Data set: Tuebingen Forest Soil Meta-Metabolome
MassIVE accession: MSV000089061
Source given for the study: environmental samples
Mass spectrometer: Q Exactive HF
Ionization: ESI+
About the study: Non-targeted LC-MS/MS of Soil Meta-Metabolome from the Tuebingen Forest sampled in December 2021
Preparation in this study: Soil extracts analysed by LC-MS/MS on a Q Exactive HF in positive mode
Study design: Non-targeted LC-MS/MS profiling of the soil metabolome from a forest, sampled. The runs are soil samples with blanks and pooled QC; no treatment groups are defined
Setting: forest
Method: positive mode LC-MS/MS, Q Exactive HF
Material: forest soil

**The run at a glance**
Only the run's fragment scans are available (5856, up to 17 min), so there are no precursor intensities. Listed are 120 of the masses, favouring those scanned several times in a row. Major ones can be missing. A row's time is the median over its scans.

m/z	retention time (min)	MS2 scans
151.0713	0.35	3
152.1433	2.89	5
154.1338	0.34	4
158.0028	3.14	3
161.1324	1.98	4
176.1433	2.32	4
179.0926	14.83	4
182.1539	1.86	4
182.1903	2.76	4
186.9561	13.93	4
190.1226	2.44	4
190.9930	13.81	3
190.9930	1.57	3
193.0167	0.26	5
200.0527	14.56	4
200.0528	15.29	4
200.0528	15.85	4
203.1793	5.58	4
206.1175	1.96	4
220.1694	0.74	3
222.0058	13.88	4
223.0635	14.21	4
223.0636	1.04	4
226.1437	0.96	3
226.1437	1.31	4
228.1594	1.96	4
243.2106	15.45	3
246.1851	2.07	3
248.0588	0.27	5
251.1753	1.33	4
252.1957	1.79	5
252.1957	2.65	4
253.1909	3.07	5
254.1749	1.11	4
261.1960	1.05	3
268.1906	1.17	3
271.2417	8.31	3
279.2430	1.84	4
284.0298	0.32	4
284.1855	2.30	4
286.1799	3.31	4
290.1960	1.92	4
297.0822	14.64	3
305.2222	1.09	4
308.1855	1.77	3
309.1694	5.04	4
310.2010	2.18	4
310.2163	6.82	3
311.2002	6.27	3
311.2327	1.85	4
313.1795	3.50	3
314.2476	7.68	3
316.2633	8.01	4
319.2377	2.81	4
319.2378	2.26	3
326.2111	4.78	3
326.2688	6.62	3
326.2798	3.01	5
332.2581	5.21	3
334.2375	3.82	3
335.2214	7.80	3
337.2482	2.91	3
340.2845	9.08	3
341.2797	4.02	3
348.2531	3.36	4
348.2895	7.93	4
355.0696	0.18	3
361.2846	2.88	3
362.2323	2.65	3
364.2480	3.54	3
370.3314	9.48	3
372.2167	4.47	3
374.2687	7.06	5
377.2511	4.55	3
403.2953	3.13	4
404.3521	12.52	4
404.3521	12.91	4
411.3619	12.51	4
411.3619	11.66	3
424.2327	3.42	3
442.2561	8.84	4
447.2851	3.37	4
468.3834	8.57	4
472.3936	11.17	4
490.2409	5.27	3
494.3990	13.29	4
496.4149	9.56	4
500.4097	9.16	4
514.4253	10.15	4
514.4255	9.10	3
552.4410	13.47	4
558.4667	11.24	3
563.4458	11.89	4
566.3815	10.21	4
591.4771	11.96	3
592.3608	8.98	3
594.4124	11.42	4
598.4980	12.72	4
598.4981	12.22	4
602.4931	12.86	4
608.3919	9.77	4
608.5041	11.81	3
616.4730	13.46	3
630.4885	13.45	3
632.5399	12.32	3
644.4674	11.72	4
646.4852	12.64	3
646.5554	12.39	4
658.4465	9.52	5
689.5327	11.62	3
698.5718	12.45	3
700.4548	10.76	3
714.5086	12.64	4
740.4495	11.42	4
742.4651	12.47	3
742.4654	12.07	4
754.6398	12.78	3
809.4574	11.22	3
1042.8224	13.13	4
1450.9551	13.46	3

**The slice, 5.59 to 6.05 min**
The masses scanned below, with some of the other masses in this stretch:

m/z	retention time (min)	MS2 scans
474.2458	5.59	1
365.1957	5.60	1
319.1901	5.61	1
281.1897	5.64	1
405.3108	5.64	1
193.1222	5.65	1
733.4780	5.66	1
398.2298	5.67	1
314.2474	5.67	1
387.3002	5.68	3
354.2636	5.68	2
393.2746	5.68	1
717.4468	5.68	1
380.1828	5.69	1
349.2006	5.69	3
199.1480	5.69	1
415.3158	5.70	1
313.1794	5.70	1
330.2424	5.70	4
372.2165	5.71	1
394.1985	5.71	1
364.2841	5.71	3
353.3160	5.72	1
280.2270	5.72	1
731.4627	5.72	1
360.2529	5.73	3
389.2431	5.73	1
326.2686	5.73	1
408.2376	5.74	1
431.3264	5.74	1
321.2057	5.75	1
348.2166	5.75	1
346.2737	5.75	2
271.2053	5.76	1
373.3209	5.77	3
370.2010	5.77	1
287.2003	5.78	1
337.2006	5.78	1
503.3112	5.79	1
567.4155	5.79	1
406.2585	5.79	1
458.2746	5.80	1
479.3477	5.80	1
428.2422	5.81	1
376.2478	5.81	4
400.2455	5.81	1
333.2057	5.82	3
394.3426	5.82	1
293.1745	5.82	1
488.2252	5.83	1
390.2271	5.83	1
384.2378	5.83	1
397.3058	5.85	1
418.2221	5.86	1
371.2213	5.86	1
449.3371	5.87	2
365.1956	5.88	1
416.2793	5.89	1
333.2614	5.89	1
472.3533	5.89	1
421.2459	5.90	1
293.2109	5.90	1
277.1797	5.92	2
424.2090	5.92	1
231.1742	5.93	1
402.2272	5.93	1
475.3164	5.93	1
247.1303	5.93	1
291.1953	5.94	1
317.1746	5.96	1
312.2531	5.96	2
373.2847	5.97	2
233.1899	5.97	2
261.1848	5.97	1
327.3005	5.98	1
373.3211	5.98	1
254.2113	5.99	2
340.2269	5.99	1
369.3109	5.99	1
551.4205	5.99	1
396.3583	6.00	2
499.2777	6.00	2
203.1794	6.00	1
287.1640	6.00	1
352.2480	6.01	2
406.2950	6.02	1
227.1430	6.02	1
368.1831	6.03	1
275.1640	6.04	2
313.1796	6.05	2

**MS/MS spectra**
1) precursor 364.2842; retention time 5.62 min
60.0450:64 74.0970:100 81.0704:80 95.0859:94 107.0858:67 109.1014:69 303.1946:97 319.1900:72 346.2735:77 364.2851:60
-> Ion formula C22H38NO3+; adduct and structure open.
Peak formulas, by exact mass:
- 60.0450 C2H6NO+
- 74.0970 C4H12N+
- 81.0704 C6H9+
- 95.0859 C7H11+
- 107.0858 C8H11+
- 109.1014 C8H13+
- 346.2735 C22H36NO2+
- 364.2851 C22H38NO3+ (precursor)

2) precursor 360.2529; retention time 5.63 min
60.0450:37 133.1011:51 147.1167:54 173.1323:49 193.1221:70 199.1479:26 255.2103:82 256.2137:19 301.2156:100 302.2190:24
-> Ion formula C22H34NO3+; adduct and structure open. Class: Prenol lipids.
Peak formulas, by exact mass:
- 60.0450 C2H6NO+
- 193.1221 C12H17O2+
- 199.1479 C15H19+
- 255.2103 C19H27+
- 301.2156 C20H29O2+

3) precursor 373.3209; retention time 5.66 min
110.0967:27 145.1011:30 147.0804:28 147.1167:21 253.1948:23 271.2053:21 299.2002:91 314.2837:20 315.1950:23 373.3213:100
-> Ion C24H41N2O+, likely [M+H]+ of C24H40N2O; structure open. This scan alone may not settle the call.
Peak formulas, by exact mass:
- 110.0967 C7H12N+
- 147.0804 C10H11O+
- 271.2053 C19H27O+
- 314.2837 C22H36N+
- 373.3213 C24H41N2O+ (precursor)

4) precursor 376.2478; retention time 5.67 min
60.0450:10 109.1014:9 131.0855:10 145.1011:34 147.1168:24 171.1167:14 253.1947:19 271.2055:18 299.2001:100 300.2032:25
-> Ion formula C22H34NO4+; adduct and structure open. Class: Prenol lipids.
Peak formulas, by exact mass:
- 109.1014 C8H13+
- 253.1947 C19H25+
- 271.2055 C19H27O+
- 299.2001 C20H27O2+

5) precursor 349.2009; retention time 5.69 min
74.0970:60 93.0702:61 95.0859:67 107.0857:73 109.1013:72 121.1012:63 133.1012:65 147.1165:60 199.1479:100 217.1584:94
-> Ion formula C20H29O5+; adduct and structure open.
Peak formulas, by exact mass:
- 93.0702 C7H9+
- 95.0859 C7H11+
- 107.0857 C8H11+
- 109.1013 C8H13+
- 199.1479 C15H19+
- 217.1584 C15H21O+

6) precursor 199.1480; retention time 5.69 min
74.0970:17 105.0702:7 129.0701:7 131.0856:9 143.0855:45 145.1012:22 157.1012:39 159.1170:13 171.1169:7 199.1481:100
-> Ion formula C15H19+; adduct and structure open.
Peak formulas, by exact mass:
- 105.0702 C8H9+
- 129.0701 C10H9+
- 143.0855 C11H11+
- 199.1481 C15H19+ (precursor)

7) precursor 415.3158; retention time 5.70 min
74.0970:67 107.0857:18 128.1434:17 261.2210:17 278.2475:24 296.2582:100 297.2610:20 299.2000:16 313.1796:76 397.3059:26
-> Mass differences fit H2O to 397.3059. Fragments with one fitting formula: 128.1434 C8H18N+, 107.0857 C8H11+.

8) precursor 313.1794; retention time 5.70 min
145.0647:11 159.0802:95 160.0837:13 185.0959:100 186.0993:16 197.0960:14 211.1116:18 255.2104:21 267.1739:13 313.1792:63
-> Ion formula C20H25O3+; adduct and structure open. Class: Prenol lipids.
Peak formulas, by exact mass:
- 145.0647 C10H9O+
- 159.0802 C11H11O+
- 185.0959 C13H13O+
- 197.0960 C14H13O+
- 211.1116 C15H15O+
- 267.1739 C19H23O+
- 313.1792 C20H25O3+ (precursor)

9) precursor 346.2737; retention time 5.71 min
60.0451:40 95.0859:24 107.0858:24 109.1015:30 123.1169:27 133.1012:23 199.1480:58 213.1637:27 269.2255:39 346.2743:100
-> Ion formula C22H36NO2+; adduct and structure open. Class: Prenol lipids.
Peak formulas, by exact mass:
- 60.0451 C2H6NO+
- 95.0859 C7H11+
- 107.0858 C8H11+
- 109.1015 C8H13+
- 199.1480 C15H19+
- 213.1637 C16H21+
- 346.2743 C22H36NO2+ (precursor)

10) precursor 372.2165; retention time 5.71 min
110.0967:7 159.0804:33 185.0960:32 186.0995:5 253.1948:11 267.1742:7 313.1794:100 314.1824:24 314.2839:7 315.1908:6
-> Ion formula C22H30NO4+; adduct and structure open.
Peak formulas, by exact mass:
- 159.0804 C11H11O+
- 185.0960 C13H13O+
- 253.1948 C19H25+
- 267.1742 C19H23O+
- 313.1794 C20H25O3+

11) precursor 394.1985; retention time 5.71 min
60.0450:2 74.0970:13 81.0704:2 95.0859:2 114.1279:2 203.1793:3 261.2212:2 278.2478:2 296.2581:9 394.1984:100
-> Ion formula C22H29NNaO4+; adduct and structure open. Another ion of the same compound would help confirm this.
Peak formulas, by exact mass:
- 60.0450 C2H6NO+
- 74.0970 C4H12N+
- 81.0704 C6H9+
- 95.0859 C7H11+
- 114.1279 C7H16N+
- 203.1793 C15H23+
- 394.1984 C22H29NNaO4+ (precursor)

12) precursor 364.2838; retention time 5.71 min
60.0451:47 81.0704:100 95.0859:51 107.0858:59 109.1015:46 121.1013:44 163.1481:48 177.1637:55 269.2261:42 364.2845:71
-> Ion formula C22H38NO3+; adduct and structure open.
Peak formulas, by exact mass:
- 60.0451 C2H6NO+
- 81.0704 C6H9+
- 95.0859 C7H11+
- 107.0858 C8H11+
- 109.1015 C8H13+
- 163.1481 C12H19+
- 177.1637 C13H21+
- 269.2261 C20H29+
- 364.2845 C22H38NO3+ (precursor)

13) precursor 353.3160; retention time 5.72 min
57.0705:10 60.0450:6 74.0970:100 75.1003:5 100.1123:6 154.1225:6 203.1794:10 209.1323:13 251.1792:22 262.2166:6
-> Tentative composition C21H41N2O2+.
Peak formulas, by exact mass:
- 57.0705 C4H9+
- 60.0450 C2H6NO+
- 74.0970 C4H12N+
- 100.1123 C6H14N+
- 154.1225 C9H16NO+

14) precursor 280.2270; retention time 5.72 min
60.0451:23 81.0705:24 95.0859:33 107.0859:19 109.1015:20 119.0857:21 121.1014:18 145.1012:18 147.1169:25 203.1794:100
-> Ion C17H30NO2+, likely [M+H]+ of C17H29NO2; structure open.
Peak formulas, by exact mass:
- 60.0451 C2H6NO+
- 81.0705 C6H9+
- 95.0859 C7H11+
- 107.0859 C8H11+
- 109.1015 C8H13+
- 119.0857 C9H11+
- 203.1794 C15H23+

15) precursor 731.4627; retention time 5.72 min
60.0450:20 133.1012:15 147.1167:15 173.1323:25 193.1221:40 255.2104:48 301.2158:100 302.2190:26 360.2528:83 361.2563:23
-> No confident match or formula.

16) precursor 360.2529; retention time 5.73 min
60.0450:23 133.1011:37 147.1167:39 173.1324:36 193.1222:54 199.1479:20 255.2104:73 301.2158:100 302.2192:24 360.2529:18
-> Ion formula C22H34NO3+; adduct and structure open. Class: Prenol lipids.
Peak formulas, by exact mass:
- 60.0450 C2H6NO+
- 193.1222 C12H17O2+
- 199.1479 C15H19+
- 255.2104 C19H27+
- 301.2158 C20H29O2+
- 360.2529 C22H34NO3+ (precursor)

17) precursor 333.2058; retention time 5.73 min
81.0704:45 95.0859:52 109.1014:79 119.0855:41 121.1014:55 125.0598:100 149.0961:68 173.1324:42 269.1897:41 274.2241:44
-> Ion formula C20H29O4+; adduct and structure open.
Peak formulas, by exact mass:
- 81.0704 C6H9+
- 95.0859 C7H11+
- 109.1014 C8H13+
- 119.0855 C9H11+
- 125.0598 C7H9O2+
- 149.0961 C10H13O+
- 269.1897 C19H25O+

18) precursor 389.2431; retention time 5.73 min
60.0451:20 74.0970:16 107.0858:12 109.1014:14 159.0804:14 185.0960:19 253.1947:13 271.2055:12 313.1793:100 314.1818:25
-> Ion formula C22H33N2O4+; adduct and structure open. Another ion of the same compound would help confirm this.
Peak formulas, by exact mass:
- 60.0451 C2H6NO+
- 74.0970 C4H12N+
- 107.0858 C8H11+
- 109.1014 C8H13+
- 159.0804 C11H11O+
- 185.0960 C13H13O+
- 253.1947 C19H25+
- 271.2055 C19H27O+
- 313.1793 C20H25O3+

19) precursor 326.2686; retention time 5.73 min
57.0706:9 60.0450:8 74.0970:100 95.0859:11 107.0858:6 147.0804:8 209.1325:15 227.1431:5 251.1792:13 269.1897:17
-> Ion formula C19H36NO3+; adduct and structure open.
Peak formulas, by exact mass:
- 57.0706 C4H9+
- 60.0450 C2H6NO+
- 74.0970 C4H12N+
- 95.0859 C7H11+
- 107.0858 C8H11+
- 147.0804 C10H11O+

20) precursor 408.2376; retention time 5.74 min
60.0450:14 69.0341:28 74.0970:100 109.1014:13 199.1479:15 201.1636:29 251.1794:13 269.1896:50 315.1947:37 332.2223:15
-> Tentative composition C22H34NO6+.
Peak formulas, by exact mass:
- 60.0450 C2H6NO+
- 69.0341 C4H5O+
- 74.0970 C4H12N+
- 109.1014 C8H13+
- 199.1479 C15H19+
- 201.1636 C15H21+
- 251.1794 C19H23+
- 269.1896 C19H25O+
- 332.2223 C20H30NO3+

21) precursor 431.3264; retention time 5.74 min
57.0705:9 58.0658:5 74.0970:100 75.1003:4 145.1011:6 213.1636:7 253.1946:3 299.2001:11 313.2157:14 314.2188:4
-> Tentative composition C26H43N2O3+.
Peak formulas, by exact mass:
- 57.0705 C4H9+
- 58.0658 C3H8N+
- 74.0970 C4H12N+
- 213.1636 C16H21+
- 299.2001 C20H27O2+
- 313.2157 C21H29O2+

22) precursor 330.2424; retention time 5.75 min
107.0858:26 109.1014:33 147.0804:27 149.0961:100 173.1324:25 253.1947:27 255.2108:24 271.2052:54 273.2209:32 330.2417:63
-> Tentative composition C21H32NO2+.
Peak formulas, by exact mass:
- 107.0858 C8H11+
- 109.1014 C8H13+
- 147.0804 C10H11O+
- 149.0961 C10H13O+
- 253.1947 C19H25+
- 255.2108 C19H27+
- 271.2052 C19H27O+
- 273.2209 C19H29O+
- 330.2417 C21H32NO2+ (precursor)

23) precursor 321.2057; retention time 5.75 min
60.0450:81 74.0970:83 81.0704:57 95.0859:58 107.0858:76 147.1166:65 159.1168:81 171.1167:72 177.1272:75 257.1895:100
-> Ion C19H29O4+, likely [M+H]+ of C19H28O4; structure open.
Candidates for C19H28O4 [M+H]+, with the chance of each:
- CC1(C(=O)O)CCCC2(C)C3CCC4(O)CC3(CCC12)CC4=O, p=9%
- 3-HYDROXY-4-(SUCCIN-2-YL)-CARYOLANE delta-LACTONE, CC12CCC3C(CC3(C)C)C3(C1)OC(=O)CC(C(=O)O)C3CC2, p=3%
- CC1(C(=O)O)CCCC2(C)C3CCC4CC3(CCC12)CC(=O)O4, p=3%
- something else, p=85%
Peak formulas, by exact mass:
- 81.0704 C6H9+
- 95.0859 C7H11+
- 107.0858 C8H11+
- 177.1272 C12H17O+
- 257.1895 C18H25O+

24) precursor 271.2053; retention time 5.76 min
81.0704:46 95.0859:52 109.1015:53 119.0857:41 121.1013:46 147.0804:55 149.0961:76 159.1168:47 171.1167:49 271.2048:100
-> Ion formula C19H27O+; adduct and structure open.
Peak formulas, by exact mass:
- 81.0704 C6H9+
- 95.0859 C7H11+
- 109.1015 C8H13+
- 119.0857 C9H11+
- 147.0804 C10H11O+
- 149.0961 C10H13O+
- 271.2048 C19H27O+ (precursor)

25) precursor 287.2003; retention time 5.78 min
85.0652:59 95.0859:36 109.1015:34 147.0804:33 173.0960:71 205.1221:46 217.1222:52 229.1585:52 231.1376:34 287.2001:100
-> Ion formula C19H27O2+; adduct and structure open.
Peak formulas, by exact mass:
- 85.0652 C5H9O+
- 95.0859 C7H11+
- 109.1015 C8H13+
- 147.0804 C10H11O+
- 173.0960 C12H13O+
- 205.1221 C13H17O2+
- 217.1222 C14H17O2+
- 229.1585 C16H21O+
- 231.1376 C15H19O2+
- 287.2001 C19H27O2+ (precursor)

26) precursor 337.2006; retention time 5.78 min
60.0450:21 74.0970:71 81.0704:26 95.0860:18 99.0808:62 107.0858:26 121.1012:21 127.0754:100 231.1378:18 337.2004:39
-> Ion C19H29O5+, likely [M+H]+ of C19H28O5; structure open. This scan alone may not settle the call.
Peak formulas, by exact mass:
- 81.0704 C6H9+
- 95.0860 C7H11+
- 99.0808 C6H11O+
- 107.0858 C8H11+
- 127.0754 C7H11O2+
- 231.1378 C15H19O2+
- 337.2004 C19H29O5+ (precursor)

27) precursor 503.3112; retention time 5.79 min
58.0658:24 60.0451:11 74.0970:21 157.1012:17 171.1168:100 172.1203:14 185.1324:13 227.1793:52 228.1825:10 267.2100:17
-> Fragments with one fitting formula: 74.0970 C4H12N+. Candidate ion formulas, none certain: C28H43N2O6+ 0.50.

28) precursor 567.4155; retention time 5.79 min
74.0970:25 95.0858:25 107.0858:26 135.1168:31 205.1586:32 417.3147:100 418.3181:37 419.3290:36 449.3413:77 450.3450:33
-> Fragments with one fitting formula: 107.0858 C8H11+, 95.0858 C7H11+, 74.0970 C4H12N+.

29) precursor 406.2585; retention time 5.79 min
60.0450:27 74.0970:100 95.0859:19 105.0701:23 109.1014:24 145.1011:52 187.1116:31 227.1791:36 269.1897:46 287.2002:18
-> Tentative composition C23H36NO5+.
Peak formulas, by exact mass:
- 60.0450 C2H6NO+
- 74.0970 C4H12N+
- 95.0859 C7H11+
- 105.0701 C8H9+
- 109.1014 C8H13+
- 187.1116 C13H15O+
- 227.1791 C17H23+
- 269.1897 C19H25O+
- 287.2002 C19H27O2+

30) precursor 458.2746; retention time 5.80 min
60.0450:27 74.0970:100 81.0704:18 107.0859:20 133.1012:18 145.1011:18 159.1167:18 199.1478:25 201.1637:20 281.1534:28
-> Tentative composition C23H40NO8+.
Peak formulas, by exact mass:
- 60.0450 C2H6NO+
- 74.0970 C4H12N+
- 81.0704 C6H9+
- 107.0859 C8H11+
- 199.1478 C15H19+
- 201.1637 C15H21+

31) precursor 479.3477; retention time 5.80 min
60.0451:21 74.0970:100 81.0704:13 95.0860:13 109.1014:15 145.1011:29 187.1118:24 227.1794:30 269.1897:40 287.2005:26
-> Fragments with one fitting formula: 109.1014 C8H13+, 95.0860 C7H11+, 81.0704 C6H9+.

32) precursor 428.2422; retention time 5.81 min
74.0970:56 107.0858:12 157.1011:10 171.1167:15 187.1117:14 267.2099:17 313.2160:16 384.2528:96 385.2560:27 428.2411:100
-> Mass differences fit CO2 to 384.2528. Fragments with one fitting formula: 107.0858 C8H11+, 74.0970 C4H12N+. Candidate ion formulas, none certain: C25H34NO5+ 0.49.

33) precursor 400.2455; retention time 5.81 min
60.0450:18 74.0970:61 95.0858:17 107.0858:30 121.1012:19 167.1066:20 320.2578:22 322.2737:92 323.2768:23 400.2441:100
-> Ion formula C22H35NNaO4+; adduct and structure open. Another ion of the same compound would help confirm this.
Peak formulas, by exact mass:
- 60.0450 C2H6NO+
- 74.0970 C4H12N+
- 95.0858 C7H11+
- 107.0858 C8H11+
- 167.1066 C10H15O2+
- 320.2578 C20H34NO2+
- 400.2441 C22H35NNaO4+ (precursor)

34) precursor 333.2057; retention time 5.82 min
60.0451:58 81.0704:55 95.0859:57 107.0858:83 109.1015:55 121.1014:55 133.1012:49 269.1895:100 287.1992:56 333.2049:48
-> Ion formula C20H29O4+; adduct and structure open.
Peak formulas, by exact mass:
- 81.0704 C6H9+
- 95.0859 C7H11+
- 107.0858 C8H11+
- 109.1015 C8H13+
- 269.1895 C19H25O+
- 333.2049 C20H29O4+ (precursor)

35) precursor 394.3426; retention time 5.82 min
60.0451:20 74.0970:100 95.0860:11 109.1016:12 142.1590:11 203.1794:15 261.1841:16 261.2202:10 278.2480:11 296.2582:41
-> Fragments with one fitting formula: 142.1590 C9H20N+, 109.1016 C8H13+, 95.0860 C7H11+.

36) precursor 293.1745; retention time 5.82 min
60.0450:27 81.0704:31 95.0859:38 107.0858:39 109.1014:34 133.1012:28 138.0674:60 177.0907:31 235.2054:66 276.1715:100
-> Ion C17H25O4+, likely [M+H]+ of C17H24O4; structure open.
Peak formulas, by exact mass:
- 81.0704 C6H9+
- 95.0859 C7H11+
- 107.0858 C8H11+
- 109.1014 C8H13+
- 138.0674 C8H10O2+•
- 177.0907 C11H13O2+
- 276.1715 C17H24O3+•

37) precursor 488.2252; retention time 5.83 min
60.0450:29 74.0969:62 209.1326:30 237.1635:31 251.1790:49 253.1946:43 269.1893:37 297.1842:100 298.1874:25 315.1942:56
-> Fragments with one fitting formula: 74.0969 C4H12N+.

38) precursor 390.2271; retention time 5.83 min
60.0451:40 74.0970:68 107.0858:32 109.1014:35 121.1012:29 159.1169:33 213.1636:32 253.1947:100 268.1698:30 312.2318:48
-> Tentative composition C22H32NO5+.
Peak formulas, by exact mass:
- 60.0451 C2H6NO+
- 74.0970 C4H12N+
- 107.0858 C8H11+
- 109.1014 C8H13+
- 213.1636 C16H21+
- 253.1947 C19H25+
- 268.1698 C18H22NO+
- 312.2318 C21H30NO+

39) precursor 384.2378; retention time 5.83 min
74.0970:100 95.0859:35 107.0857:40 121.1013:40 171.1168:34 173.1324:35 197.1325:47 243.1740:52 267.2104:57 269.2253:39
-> Ion formula C20H34NO6+; adduct and structure open.
Peak formulas, by exact mass:
- 95.0859 C7H11+
- 107.0857 C8H11+
- 197.1325 C15H17+
- 243.1740 C17H23O+

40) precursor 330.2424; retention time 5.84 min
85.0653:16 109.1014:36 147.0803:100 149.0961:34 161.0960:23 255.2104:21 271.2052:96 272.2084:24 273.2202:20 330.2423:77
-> Tentative composition C21H32NO2+.
Peak formulas, by exact mass:
- 85.0653 C5H9O+
- 109.1014 C8H13+
- 147.0803 C10H11O+
- 149.0961 C10H13O+
- 161.0960 C11H13O+
- 255.2104 C19H27+
- 271.2052 C19H27O+
- 330.2423 C21H32NO2+ (precursor)

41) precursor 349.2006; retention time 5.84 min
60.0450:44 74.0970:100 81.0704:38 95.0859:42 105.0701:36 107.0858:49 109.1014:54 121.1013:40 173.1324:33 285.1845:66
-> Ion C20H29O5+, likely [M+H]+ of C20H28O5; structure open.
Peak formulas, by exact mass:
- 81.0704 C6H9+
- 95.0859 C7H11+
- 105.0701 C8H9+
- 107.0858 C8H11+
- 109.1014 C8H13+
- 285.1845 C19H25O2+

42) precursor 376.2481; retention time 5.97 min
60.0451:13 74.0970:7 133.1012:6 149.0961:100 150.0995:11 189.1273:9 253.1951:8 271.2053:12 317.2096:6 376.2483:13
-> Ion formula C22H34NO4+; adduct and structure open. Class: Prenol lipids.
Peak formulas, by exact mass:
- 60.0451 C2H6NO+
- 74.0970 C4H12N+
- 149.0961 C10H13O+
- 189.1273 C13H17O+
- 253.1951 C19H25+
- 271.2053 C19H27O+
- 376.2483 C22H34NO4+ (precursor)

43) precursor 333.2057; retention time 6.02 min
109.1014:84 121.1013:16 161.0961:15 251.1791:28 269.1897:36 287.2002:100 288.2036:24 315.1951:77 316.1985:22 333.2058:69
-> Ion C20H29O4+, likely [M+H]+ of C20H28O4; structure open.
Peak formulas, by exact mass:
- 109.1014 C8H13+
- 161.0961 C11H13O+
- 251.1791 C19H23+
- 269.1897 C19H25O+
- 287.2002 C19H27O2+
- 315.1951 C20H27O3+
- 333.2058 C20H29O4+ (precursor)

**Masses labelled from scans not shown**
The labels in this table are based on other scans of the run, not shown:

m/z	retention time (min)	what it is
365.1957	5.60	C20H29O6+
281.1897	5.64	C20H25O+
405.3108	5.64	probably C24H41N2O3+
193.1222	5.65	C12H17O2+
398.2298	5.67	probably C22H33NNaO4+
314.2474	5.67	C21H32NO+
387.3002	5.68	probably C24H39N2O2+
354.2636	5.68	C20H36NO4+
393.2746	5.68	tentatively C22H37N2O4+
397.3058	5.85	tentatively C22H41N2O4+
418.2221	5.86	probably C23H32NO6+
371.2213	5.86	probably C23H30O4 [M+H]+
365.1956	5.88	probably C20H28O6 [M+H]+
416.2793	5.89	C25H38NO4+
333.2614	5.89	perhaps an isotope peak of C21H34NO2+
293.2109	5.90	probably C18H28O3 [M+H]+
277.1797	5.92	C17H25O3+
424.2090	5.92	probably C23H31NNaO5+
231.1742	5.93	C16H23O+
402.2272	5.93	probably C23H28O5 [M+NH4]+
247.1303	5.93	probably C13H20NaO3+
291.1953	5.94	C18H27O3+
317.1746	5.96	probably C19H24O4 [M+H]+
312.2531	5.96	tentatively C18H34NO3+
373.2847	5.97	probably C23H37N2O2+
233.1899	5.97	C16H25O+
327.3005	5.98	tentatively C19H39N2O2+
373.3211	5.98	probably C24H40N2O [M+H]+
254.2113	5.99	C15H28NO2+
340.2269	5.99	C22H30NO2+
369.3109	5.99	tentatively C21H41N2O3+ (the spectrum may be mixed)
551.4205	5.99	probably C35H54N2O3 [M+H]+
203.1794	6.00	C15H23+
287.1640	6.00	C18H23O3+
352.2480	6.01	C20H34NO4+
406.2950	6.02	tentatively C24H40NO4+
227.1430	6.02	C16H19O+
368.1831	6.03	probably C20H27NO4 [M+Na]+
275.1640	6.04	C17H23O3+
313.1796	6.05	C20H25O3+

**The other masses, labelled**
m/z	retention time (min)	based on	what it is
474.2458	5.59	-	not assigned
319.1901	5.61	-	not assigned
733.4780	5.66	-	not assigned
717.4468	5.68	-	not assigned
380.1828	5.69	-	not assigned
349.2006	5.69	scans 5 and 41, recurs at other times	probably C20H28O5 [M+H]+ (perhaps background, or a peak's tail)
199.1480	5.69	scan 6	C15H19+
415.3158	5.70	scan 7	not assigned
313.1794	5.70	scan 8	C20H25O3+
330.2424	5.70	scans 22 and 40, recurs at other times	tentatively C21H32NO2+ (perhaps background, or a peak's tail)
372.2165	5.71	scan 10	C22H30NO4+
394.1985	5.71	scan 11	probably C22H29NNaO4+
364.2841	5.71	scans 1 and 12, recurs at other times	C22H38NO3+ (perhaps background, or a peak's tail)
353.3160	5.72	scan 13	tentatively C21H41N2O2+
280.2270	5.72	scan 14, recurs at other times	probably C17H29NO2 [M+H]+ (perhaps background, or a peak's tail)
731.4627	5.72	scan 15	not assigned
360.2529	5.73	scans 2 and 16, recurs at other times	C22H34NO3+ (perhaps background, or a peak's tail)
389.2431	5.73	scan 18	probably C22H33N2O4+
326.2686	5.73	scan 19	C19H36NO3+
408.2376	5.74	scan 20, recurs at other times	tentatively C22H34NO6+ (perhaps background, or a peak's tail)
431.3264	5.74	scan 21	tentatively C26H43N2O3+
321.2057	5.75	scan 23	probably C19H28O4 [M+H]+
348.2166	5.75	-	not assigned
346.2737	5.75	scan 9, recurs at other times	C22H36NO2+ (perhaps background, or a peak's tail)
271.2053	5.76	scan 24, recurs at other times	C19H27O+ (perhaps background, or a peak's tail)
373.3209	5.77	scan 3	probably C24H40N2O [M+H]+
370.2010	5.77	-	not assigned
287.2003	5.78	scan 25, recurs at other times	C19H27O2+ (perhaps background, or a peak's tail)
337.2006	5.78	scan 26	probably C19H28O5 [M+H]+
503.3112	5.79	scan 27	not assigned
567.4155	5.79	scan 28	not assigned
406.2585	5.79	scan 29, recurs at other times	tentatively C23H36NO5+ (perhaps background, or a peak's tail)
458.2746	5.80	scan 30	tentatively C23H40NO8+
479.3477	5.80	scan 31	not assigned
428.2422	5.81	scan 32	not assigned
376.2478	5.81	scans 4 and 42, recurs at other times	C22H34NO4+ (perhaps background, or a peak's tail)
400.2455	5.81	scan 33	probably C22H35NNaO4+
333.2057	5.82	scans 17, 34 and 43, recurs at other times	probably C20H28O4 [M+H]+ (perhaps background, or a peak's tail)
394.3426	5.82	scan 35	not assigned
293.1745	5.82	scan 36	probably C17H24O4 [M+H]+
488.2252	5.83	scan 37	not assigned
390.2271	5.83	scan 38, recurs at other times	tentatively C22H32NO5+ (perhaps background, or a peak's tail)
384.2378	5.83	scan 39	C20H34NO6+
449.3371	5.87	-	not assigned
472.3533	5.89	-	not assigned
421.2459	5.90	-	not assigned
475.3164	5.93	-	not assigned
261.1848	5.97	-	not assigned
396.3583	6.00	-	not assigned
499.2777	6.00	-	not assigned